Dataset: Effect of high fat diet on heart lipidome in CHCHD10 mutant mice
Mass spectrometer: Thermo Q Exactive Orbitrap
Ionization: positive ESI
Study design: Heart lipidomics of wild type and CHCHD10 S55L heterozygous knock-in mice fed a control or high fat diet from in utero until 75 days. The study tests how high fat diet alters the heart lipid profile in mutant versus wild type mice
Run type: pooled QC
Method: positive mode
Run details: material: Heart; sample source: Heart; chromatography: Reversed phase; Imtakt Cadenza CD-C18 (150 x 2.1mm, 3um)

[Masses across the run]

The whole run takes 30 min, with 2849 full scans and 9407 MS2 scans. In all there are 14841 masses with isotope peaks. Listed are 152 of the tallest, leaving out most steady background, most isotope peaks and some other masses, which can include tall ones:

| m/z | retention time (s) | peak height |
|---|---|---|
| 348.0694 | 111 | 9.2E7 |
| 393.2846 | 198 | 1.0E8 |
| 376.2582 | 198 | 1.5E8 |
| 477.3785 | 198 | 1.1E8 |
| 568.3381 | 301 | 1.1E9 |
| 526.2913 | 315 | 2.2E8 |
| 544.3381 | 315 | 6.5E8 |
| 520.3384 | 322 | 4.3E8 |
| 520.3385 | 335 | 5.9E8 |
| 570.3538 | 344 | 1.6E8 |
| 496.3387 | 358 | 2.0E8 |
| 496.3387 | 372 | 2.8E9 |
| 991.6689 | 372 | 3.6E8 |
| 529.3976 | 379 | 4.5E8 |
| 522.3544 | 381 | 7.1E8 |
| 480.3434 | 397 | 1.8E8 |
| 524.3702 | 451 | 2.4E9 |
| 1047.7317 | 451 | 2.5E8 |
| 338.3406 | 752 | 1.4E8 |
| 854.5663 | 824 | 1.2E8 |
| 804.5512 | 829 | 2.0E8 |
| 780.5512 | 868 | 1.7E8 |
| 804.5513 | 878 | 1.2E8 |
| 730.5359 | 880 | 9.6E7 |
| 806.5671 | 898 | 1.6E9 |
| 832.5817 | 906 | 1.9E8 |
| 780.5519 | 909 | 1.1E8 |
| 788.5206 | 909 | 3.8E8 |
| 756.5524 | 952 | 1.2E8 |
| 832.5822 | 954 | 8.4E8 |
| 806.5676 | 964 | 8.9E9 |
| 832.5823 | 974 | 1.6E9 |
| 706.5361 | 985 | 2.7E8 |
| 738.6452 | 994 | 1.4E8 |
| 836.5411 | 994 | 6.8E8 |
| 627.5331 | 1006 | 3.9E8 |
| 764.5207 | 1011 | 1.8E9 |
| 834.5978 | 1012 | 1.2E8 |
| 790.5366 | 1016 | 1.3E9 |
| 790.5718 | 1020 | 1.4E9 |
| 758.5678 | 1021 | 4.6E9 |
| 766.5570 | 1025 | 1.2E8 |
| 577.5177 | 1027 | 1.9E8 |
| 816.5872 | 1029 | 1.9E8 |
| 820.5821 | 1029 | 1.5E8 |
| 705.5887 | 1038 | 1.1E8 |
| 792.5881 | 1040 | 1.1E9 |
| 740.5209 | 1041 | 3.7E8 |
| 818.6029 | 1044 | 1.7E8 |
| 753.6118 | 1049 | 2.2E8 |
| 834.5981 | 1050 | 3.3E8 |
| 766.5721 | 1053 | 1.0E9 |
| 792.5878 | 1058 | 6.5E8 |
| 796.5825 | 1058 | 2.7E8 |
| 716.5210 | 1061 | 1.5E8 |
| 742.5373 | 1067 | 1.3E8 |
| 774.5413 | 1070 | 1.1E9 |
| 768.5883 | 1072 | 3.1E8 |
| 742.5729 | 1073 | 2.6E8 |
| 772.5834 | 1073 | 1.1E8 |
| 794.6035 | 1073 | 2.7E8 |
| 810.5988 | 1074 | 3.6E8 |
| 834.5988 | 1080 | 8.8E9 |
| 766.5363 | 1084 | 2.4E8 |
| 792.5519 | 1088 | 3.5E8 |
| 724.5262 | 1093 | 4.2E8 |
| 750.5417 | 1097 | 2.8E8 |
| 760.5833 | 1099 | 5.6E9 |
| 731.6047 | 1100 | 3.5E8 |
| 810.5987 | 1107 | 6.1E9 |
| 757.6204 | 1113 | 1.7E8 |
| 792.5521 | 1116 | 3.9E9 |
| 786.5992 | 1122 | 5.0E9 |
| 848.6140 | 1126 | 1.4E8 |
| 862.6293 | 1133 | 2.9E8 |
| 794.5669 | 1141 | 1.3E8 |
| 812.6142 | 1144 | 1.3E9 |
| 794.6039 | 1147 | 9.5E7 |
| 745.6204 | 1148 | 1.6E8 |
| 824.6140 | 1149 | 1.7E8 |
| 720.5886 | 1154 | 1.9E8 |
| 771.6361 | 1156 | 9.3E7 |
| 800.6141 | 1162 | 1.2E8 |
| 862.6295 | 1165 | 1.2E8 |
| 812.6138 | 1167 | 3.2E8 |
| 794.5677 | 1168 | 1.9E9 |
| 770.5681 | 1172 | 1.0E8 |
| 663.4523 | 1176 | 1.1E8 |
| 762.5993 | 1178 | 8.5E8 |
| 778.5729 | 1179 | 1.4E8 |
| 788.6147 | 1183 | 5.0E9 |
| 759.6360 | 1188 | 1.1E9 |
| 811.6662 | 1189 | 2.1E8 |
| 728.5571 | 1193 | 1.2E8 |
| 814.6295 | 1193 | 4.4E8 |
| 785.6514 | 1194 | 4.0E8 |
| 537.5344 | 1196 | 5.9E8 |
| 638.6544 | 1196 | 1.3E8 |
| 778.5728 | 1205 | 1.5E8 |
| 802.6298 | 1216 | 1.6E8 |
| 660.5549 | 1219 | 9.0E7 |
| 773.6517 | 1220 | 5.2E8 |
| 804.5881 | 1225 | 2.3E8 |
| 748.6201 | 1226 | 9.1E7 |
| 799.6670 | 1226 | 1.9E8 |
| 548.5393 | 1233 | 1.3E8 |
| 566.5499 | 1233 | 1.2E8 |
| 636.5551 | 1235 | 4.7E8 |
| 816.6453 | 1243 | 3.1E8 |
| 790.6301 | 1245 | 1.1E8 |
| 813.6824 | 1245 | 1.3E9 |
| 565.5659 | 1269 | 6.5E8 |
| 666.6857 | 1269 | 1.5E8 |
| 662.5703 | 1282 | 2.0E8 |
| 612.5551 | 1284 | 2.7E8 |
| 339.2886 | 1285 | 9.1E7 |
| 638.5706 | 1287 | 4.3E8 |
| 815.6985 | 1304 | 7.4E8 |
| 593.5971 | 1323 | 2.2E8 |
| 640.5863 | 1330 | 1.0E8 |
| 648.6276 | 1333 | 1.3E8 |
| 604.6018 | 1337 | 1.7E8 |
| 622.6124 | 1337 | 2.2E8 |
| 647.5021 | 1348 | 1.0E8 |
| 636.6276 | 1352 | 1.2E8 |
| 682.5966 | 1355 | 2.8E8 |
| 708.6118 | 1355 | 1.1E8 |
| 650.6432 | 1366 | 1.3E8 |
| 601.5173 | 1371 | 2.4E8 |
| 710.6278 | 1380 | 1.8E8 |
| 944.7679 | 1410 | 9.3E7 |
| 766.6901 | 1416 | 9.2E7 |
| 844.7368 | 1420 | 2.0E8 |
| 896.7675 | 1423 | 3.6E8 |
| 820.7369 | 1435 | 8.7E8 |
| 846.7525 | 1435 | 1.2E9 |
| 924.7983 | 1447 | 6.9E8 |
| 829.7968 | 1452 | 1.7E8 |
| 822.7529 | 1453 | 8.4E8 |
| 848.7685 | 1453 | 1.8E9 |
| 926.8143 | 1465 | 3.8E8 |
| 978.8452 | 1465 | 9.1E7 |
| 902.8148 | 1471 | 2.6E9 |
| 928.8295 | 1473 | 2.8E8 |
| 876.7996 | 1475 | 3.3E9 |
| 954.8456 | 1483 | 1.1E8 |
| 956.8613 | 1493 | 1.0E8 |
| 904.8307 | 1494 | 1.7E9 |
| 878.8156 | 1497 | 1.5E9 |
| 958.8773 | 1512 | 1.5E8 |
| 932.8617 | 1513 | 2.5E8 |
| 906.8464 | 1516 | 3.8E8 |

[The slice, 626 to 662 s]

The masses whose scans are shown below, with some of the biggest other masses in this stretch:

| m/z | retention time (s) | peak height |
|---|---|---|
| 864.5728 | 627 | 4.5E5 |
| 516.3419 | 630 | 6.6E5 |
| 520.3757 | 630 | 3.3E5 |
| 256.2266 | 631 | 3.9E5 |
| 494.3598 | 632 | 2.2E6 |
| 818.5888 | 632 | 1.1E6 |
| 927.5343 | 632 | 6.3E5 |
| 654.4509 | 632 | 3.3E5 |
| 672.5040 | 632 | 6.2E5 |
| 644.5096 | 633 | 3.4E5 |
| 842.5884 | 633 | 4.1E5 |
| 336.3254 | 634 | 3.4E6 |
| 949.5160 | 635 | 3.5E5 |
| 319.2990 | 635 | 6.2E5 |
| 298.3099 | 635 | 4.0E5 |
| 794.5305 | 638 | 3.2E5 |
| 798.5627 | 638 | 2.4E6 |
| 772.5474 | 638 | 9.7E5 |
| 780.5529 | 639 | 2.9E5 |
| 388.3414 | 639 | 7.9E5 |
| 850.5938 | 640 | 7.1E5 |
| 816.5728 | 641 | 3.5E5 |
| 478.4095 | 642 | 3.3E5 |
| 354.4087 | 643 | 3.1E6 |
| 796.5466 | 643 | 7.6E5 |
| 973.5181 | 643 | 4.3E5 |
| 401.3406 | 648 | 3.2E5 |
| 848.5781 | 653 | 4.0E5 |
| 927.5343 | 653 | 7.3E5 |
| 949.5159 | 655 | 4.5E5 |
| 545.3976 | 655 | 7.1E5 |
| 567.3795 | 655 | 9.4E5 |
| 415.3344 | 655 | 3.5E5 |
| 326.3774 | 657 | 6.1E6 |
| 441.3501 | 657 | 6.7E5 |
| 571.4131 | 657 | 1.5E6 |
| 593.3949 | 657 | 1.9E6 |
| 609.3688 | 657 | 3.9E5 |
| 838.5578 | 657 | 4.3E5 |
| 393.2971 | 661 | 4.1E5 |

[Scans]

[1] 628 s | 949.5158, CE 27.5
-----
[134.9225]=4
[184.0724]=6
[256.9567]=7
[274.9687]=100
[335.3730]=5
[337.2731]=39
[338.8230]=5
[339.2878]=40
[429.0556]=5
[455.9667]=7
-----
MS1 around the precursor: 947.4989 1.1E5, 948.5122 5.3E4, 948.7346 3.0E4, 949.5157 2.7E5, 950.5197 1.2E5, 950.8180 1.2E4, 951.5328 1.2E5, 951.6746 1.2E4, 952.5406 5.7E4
Best ion formula, uncertain: C45H84NaO15P2+. Another ion of the same compound would help confirm this.
Peaks:
274.9687: C3H10NaO9P2+
337.2731: C21H37O3+
339.2878: C21H39O3+

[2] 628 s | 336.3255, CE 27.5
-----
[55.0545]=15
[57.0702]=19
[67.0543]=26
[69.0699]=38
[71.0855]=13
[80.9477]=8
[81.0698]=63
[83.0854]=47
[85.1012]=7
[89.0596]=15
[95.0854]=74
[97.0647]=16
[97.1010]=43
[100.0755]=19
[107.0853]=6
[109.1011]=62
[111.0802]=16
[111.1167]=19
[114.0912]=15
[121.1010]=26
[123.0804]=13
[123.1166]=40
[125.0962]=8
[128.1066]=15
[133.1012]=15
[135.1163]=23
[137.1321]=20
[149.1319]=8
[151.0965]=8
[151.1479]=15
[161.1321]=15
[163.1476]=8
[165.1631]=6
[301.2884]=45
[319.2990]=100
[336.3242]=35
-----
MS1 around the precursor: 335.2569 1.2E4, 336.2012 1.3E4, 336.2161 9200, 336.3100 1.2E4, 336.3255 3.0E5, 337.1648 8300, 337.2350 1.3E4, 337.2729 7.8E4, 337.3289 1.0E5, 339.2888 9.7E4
Likely formula C22H41NO ([M+H]+, ion C22H42NO+).
Peaks:
55.0545: C4H7+
57.0702: C4H9+
67.0543: C5H7+
69.0699: C5H9+
71.0855: C5H11+
81.0698: C6H9+
83.0854: C6H11+
85.1012: C6H13+
95.0854: C7H11+
97.0647: C6H9O+
97.1010: C7H13+
100.0755: C5H10NO+
107.0853: C8H11+
109.1011: C8H13+
111.0802: C7H11O+
111.1167: C8H15+
114.0912: C6H12NO+
121.1010: C9H13+
123.0804: C8H11O+
123.1166: C9H15+
125.0962: C8H13O+
128.1066: C7H14NO+
133.1012: C10H13+
135.1163: C10H15+
137.1321: C10H17+ (C12H25NO lost)
149.1319: C11H17+ (C11H25NO lost)
151.1479: C11H19+ (C11H23NO lost)
161.1321: C12H17+
163.1476: C12H19+ (C10H23NO lost)
165.1631: C12H21+ (C10H21NO lost)
301.2884: C22H37+ (H2O + NH3 lost)
319.2990: C22H39O+ (NH3 lost)
336.3242: precursor

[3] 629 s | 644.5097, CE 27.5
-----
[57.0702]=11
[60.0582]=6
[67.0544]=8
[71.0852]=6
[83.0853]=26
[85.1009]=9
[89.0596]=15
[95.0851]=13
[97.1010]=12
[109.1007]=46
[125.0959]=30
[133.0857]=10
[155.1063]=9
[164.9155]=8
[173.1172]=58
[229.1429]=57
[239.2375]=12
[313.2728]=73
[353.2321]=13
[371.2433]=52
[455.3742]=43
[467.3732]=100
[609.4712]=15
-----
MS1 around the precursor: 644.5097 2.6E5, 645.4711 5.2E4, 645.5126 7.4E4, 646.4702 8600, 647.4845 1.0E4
Best ion formula, uncertain: C36H70NO8+.
Peaks:
57.0702: C4H9+
67.0544: C5H7+
71.0852: C5H11+
83.0853: C6H11+
85.1009: C6H13+
95.0851: C7H11+
97.1010: C7H13+
109.1007: C8H13+
125.0959: C8H13O+
155.1063: C9H15O2+
173.1172: C9H17O3+
229.1429: C12H21O4+
239.2375: C16H31O+
313.2728: C19H37O3+
353.2321: C20H33O5+
371.2433: C20H35O6+
467.3732: C28H51O5+ (C8H19NO3 lost)
609.4712: C36H65O7+ (H2O + NH3 lost)

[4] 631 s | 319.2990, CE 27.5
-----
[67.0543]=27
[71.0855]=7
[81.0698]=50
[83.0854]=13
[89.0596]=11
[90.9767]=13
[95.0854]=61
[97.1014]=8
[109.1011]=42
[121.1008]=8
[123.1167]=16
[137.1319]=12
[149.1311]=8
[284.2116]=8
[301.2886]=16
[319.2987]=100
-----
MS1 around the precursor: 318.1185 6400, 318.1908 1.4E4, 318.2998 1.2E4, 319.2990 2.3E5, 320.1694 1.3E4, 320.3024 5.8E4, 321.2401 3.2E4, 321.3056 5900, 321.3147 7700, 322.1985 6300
Comes out with scan 2, and the two masses fit one molecule, C22H41NO, as [M+H]+ there and [M+H-NH3]+ here. So this ion is probably C22H39O+.
Peaks:
67.0543: C5H7+
71.0855: C5H11+
81.0698: C6H9+
83.0854: C6H11+
95.0854: C7H11+
97.1014: C7H13+
109.1011: C8H13+
121.1008: C9H13+ (C13H26O lost)
123.1167: C9H15+ (C13H24O lost)
137.1319: C10H17+ (C12H22O lost)
301.2886: C22H37+ (H2O lost)
319.2987: precursor

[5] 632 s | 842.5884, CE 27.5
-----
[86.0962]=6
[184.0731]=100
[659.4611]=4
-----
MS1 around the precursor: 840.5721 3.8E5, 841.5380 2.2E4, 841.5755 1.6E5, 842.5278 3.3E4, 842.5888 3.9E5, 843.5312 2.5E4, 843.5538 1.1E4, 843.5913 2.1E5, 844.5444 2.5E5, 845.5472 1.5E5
Tentatively the lipid PC 38:4;O2 (C46H84NO10P, [M+H]+).
Peaks:
86.0962: C5H12N+
659.4611: C36H68O8P+ (C10H17NO2 lost)

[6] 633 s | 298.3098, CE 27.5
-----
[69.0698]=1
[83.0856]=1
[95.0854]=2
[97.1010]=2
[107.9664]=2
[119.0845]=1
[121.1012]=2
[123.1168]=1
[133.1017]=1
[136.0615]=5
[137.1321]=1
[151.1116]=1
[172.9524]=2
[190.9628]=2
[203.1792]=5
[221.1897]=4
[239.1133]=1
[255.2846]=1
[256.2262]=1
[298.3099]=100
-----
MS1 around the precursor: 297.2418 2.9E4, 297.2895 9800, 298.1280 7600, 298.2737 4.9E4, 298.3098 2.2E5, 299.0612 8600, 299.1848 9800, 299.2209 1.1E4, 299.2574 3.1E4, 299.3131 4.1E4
Best ion formula, uncertain: C19H40NO+. This scan alone may not settle the call.

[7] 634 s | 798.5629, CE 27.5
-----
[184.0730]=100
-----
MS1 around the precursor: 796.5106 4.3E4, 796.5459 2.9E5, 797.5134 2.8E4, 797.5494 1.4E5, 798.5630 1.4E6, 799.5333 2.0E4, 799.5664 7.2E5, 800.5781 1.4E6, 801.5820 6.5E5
[M+H]+ of PC 36:4;O, C44H80NO9P.

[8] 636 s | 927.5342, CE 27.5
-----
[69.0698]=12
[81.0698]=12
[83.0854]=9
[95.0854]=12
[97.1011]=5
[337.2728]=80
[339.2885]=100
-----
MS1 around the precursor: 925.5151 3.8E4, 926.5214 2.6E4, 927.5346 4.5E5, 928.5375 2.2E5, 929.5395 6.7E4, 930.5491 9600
[M+H]+ of C45H84O15P2; a weak lead is CCCCCC=CC=CCCCCCCCCC(=O)OCC(O)COP(=O)(O)OCC(O)COP(=O)(O)OCC(O)COC(=O)CCCCCCCCCC=CCCCCCC or something close to it.
Peaks:
69.0698: C5H9+
81.0698: C6H9+
83.0854: C6H11+
95.0854: C7H11+
97.1011: C7H13+
337.2728: C21H37O3+
339.2885: C21H39O3+

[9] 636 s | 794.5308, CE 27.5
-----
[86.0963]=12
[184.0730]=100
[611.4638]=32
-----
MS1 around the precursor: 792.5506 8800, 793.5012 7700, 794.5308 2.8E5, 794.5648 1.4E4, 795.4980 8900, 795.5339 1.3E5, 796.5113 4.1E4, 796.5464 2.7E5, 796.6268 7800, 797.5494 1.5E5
Likely the lipid PC 36:6;O (C44H76NO9P, [M+H]+).
Peaks:
86.0963: C5H12N+

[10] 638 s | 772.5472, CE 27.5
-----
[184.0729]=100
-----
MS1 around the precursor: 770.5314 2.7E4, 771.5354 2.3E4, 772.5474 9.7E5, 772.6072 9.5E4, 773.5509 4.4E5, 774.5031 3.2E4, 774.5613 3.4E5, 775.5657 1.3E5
Tentatively the lipid PC 34:3;O (C42H78NO9P, [M+H]+).

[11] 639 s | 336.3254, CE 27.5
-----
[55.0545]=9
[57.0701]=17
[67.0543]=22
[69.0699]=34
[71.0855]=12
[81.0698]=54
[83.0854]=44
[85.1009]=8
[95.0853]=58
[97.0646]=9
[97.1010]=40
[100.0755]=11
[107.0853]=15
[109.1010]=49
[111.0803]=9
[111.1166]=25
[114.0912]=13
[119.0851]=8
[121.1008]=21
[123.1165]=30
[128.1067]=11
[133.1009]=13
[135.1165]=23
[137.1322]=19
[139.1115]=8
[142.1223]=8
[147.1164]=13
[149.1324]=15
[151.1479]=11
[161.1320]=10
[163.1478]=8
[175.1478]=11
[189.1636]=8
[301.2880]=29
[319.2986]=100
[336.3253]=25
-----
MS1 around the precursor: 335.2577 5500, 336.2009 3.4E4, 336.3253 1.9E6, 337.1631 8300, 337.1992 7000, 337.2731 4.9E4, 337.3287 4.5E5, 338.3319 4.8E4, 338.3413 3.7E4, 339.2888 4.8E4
Likely formula C22H41NO ([M+H]+, ion C22H42NO+).
Peaks:
55.0545: C4H7+
57.0701: C4H9+
67.0543: C5H7+
69.0699: C5H9+
71.0855: C5H11+
81.0698: C6H9+
83.0854: C6H11+
85.1009: C6H13+
95.0853: C7H11+
97.0646: C6H9O+
97.1010: C7H13+
100.0755: C5H10NO+
107.0853: C8H11+
109.1010: C8H13+
111.0803: C7H11O+
111.1166: C8H15+
114.0912: C6H12NO+
119.0851: C9H11+
121.1008: C9H13+
123.1165: C9H15+
128.1067: C7H14NO+
133.1009: C10H13+
135.1165: C10H15+
137.1322: C10H17+ (C12H25NO lost)
139.1115: C9H15O+ (C13H27N lost)
142.1223: C8H16NO+ (C14H26 lost)
147.1164: C11H15+
149.1324: C11H17+ (C11H25NO lost)
151.1479: C11H19+ (C11H23NO lost)
161.1320: C12H17+
163.1478: C12H19+ (C10H23NO lost)
175.1478: C13H19+
301.2880: C22H37+ (H2O + NH3 lost)
319.2986: C22H39O+ (NH3 lost)
336.3253: precursor

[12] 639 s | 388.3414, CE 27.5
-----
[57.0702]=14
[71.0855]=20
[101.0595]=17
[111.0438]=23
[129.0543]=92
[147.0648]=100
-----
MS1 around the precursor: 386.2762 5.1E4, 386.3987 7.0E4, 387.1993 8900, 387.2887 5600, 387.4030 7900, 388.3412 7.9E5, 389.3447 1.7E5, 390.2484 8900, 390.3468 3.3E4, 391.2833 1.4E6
Ion formula C22H46NO4+; adduct and structure open. Likely class: Fatty Acyls.
Peaks:
57.0702: C4H9+
71.0855: C5H11+
101.0595: C5H9O2+
111.0438: C6H7O2+
129.0543: C6H9O3+
147.0648: C6H11O4+

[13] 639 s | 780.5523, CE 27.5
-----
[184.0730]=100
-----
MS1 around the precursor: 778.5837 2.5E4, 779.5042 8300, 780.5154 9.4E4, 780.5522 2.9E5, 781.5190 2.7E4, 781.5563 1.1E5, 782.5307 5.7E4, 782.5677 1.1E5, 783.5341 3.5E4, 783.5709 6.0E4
Lipid: PC 36:5 (C44H78NO8P, [M+H]+).

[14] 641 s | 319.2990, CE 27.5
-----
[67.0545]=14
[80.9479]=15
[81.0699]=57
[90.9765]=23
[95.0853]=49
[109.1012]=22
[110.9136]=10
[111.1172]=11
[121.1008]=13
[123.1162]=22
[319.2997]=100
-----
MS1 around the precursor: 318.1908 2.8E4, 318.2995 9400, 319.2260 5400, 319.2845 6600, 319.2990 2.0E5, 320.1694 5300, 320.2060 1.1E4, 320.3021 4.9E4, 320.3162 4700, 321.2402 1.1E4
This mass peaks at the same time as that of scan 2, and together they fit one molecule, C22H41NO, as [M+H]+ there and [M+H-NH3]+ here. Without that clue: Tentatively the lipid FA 22:2 (C22H40O2, [M+H-H2O]+).
Peaks:
67.0545: C5H7+
81.0699: C6H9+
95.0853: C7H11+
109.1012: C8H13+
111.1172: C8H15+
121.1008: C9H13+ (C13H26O lost)
123.1162: C9H15+ (C13H24O lost)
319.2997: precursor

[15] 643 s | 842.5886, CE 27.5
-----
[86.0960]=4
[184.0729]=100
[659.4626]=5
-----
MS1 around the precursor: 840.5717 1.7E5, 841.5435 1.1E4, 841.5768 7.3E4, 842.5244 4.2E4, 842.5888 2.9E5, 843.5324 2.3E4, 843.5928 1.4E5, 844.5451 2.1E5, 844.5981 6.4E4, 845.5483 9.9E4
Tentatively the lipid PC 38:4;O2 (C46H84NO10P, [M+H]+).
Peaks:
86.0960: C5H12N+
659.4626: C36H68O8P+ (C10H17NO2 lost)

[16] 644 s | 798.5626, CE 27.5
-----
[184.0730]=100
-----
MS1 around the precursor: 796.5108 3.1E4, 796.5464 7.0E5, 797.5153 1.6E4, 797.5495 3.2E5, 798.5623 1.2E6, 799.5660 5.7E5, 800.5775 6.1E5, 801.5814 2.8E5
[M+H]+ of PC 36:4;O, C44H80NO9P.

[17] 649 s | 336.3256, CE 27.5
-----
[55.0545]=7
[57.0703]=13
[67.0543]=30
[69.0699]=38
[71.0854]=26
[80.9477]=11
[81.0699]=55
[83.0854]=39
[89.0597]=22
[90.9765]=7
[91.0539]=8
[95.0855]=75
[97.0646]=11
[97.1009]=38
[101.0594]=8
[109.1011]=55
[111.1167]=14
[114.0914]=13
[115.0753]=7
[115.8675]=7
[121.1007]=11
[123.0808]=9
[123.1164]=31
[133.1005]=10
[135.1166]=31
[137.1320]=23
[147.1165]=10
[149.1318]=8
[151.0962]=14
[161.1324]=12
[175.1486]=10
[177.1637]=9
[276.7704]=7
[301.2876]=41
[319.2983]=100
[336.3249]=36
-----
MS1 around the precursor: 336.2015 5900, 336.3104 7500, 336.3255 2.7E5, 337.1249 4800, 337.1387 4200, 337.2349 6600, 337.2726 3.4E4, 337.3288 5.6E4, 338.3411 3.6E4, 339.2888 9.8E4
Tentatively the lipid FA 22:2 amide (C22H41NO, [M+H]+).
Peaks:
55.0545: C4H7+
57.0703: C4H9+
67.0543: C5H7+
69.0699: C5H9+
71.0854: C5H11+
81.0699: C6H9+
83.0854: C6H11+
91.0539: C7H7+
95.0855: C7H11+
97.0646: C6H9O+
97.1009: C7H13+
109.1011: C8H13+
111.1167: C8H15+
114.0914: C6H12NO+
121.1007: C9H13+
123.0808: C8H11O+
123.1164: C9H15+
133.1005: C10H13+
135.1166: C10H15+
137.1320: C10H17+ (C12H25NO lost)
147.1165: C11H15+
149.1318: C11H17+ (C11H25NO lost)
161.1324: C12H17+
175.1486: C13H19+
177.1637: C13H21+ (C9H21NO lost)
301.2876: C22H37+ (H2O + NH3 lost)
319.2983: C22H39O+ (NH3 lost)
336.3249: precursor

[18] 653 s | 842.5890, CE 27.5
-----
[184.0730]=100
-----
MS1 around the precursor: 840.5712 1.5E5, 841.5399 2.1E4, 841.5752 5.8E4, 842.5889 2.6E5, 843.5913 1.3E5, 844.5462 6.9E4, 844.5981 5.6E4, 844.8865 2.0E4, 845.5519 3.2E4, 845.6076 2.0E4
Likely formula C46H84NO10P ([M+H]+, ion C46H85NO10P+). Likely class: Glycerophospholipids.

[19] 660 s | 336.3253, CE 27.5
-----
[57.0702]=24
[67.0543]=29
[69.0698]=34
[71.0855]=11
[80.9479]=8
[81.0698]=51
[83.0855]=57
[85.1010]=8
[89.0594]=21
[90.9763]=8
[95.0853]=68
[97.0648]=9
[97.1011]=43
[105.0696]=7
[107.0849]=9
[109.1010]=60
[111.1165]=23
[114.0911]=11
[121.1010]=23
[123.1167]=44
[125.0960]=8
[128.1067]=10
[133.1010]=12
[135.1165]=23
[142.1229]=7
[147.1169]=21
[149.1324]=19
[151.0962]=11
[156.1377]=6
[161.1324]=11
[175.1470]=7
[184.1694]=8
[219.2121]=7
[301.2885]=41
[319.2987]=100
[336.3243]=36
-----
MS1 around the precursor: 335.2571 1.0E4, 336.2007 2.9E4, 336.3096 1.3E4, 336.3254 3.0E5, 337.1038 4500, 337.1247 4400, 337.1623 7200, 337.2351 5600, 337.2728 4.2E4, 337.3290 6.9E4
Likely formula C22H41NO ([M+H]+, ion C22H42NO+).
Peaks:
57.0702: C4H9+
67.0543: C5H7+
69.0698: C5H9+
71.0855: C5H11+
81.0698: C6H9+
83.0855: C6H11+
85.1010: C6H13+
95.0853: C7H11+
97.0648: C6H9O+
97.1011: C7H13+
105.0696: C8H9+
107.0849: C8H11+
109.1010: C8H13+
111.1165: C8H15+
114.0911: C6H12NO+
121.1010: C9H13+
123.1167: C9H15+
125.0960: C8H13O+
128.1067: C7H14NO+
133.1010: C10H13+
135.1165: C10H15+
142.1229: C8H16NO+ (C14H26 lost)
147.1169: C11H15+
149.1324: C11H17+ (C11H25NO lost)
156.1377: C9H18NO+ (C13H24 lost)
161.1324: C12H17+
175.1470: C13H19+
184.1694: C11H22NO+ (C11H20 lost)
301.2885: C22H37+ (H2O + NH3 lost)
319.2987: C22H39O+ (NH3 lost)
336.3243: precursor

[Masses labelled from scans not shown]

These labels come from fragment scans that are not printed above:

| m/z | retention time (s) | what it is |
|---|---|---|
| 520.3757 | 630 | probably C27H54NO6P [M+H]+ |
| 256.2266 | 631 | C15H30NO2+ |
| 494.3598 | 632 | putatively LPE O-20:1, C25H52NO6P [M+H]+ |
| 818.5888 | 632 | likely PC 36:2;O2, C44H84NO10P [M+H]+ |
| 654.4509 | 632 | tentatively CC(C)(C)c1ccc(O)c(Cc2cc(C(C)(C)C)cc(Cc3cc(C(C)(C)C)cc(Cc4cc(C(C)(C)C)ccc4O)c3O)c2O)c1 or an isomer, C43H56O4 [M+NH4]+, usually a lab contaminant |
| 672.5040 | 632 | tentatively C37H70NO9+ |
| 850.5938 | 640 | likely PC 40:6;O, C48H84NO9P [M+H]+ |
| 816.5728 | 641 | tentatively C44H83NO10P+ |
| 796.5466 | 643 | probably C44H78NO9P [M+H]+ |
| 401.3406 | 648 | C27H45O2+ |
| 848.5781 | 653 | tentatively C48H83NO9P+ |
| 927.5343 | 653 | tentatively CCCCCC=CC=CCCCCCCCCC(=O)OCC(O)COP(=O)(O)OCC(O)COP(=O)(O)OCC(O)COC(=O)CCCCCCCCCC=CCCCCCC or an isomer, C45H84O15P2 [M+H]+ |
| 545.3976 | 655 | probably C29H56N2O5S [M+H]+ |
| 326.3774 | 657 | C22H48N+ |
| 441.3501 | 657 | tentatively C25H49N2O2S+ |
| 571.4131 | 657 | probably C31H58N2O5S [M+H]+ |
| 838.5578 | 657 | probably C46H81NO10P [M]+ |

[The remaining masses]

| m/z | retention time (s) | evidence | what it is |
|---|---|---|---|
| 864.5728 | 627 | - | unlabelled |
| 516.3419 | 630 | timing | probably [M+Na]+ of the molecule that gives 494.3598 (putatively LPE O-20:1) |
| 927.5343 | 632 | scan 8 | tentatively CCCCCC=CC=CCCCCCCCCC(=O)OCC(O)COP(=O)(O)OCC(O)COP(=O)(O)OCC(O)COC(=O)CCCCCCCCCC=CCCCCCC or an isomer, C45H84O15P2 [M+H]+ |
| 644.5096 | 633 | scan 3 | tentatively C36H70NO8+ |
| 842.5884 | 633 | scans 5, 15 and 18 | tentatively PC 38:4;O2, C46H84NO10P [M+H]+ |
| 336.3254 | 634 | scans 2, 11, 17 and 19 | tentatively FA 22:2 amide, C22H41NO [M+H]+, usually a lab contaminant |
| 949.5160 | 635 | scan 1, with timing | probably [M+Na]+ of the molecule that gives 927.5343 (C45H84O15P2) |
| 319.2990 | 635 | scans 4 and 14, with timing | tentatively FA 22:2, C22H40O2 [M+H-H2O]+, though it may just be [M+H-NH3]+ of the molecule that gives 336.3254 (tentatively FA 22:2 amide), usually a lab contaminant |
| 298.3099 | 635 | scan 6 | tentatively C19H40NO+ |
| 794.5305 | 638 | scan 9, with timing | likely PC 36:6;O, C44H76NO9P [M+H]+, though it may just be [M+Na]+ of the molecule that gives 772.5474 (tentatively PC 34:3;O) |
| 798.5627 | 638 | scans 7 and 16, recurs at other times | PC 36:4;O, C44H80NO9P [M+H]+ (perhaps background, or a peak's tail) |
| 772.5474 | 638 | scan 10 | tentatively PC 34:3;O, C42H78NO9P [M+H]+ |
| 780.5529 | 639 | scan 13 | PC 36:5, C44H78NO8P [M+H]+ |
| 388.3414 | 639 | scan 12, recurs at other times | C22H46NO4+ (perhaps background, or a peak's tail) |
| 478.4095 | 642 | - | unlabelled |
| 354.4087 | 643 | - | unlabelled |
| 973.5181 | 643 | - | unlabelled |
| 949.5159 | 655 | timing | probably [M+Na]+ of the molecule that gives 927.5343 (C45H84O15P2) |
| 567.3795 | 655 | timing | probably [M+Na]+ of the molecule that gives 545.3976 (C29H56N2O5S) |
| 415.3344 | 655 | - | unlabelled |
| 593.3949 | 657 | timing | probably [M+Na]+ of the molecule that gives 571.4131 (C31H58N2O5S) |
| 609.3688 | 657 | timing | probably [M+K]+ of the molecule that gives 571.4131 (C31H58N2O5S) |
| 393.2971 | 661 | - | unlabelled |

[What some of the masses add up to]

- At 632 s, 2 masses probably come from one molecule, putatively LPE O-20:1 (C25H52NO6P): 494.3598 [M+H]+ and 516.3419 [M+Na]+.
- At 632 s, 2 masses probably come from one molecule, tentatively CCCCCC=CC=CCCCCCCCCC(=O)OCC(O)COP(=O)(O)OCC(O)COP(=O)(O)OCC(O)COC(=O)CCCCCCCCCC=CCCCCCC or an isomer (C45H84O15P2): 927.5343 [M+H]+ and 949.5160 [M+Na]+.
- At 653 s, 2 masses probably come from one molecule, tentatively CCCCCC=CC=CCCCCCCCCC(=O)OCC(O)COP(=O)(O)OCC(O)COP(=O)(O)OCC(O)COC(=O)CCCCCCCCCC=CCCCCCC or an isomer (C45H84O15P2): 927.5343 [M+H]+ and 949.5159 [M+Na]+.
- At 655 s, 2 masses probably come from one molecule, C29H56N2O5S: 545.3976 [M+H]+ and 567.3795 [M+Na]+.
- At 657 s, 3 masses probably come from one molecule, C31H58N2O5S: 571.4131 [M+H]+, 593.3949 [M+Na]+ and 609.3688 [M+K]+.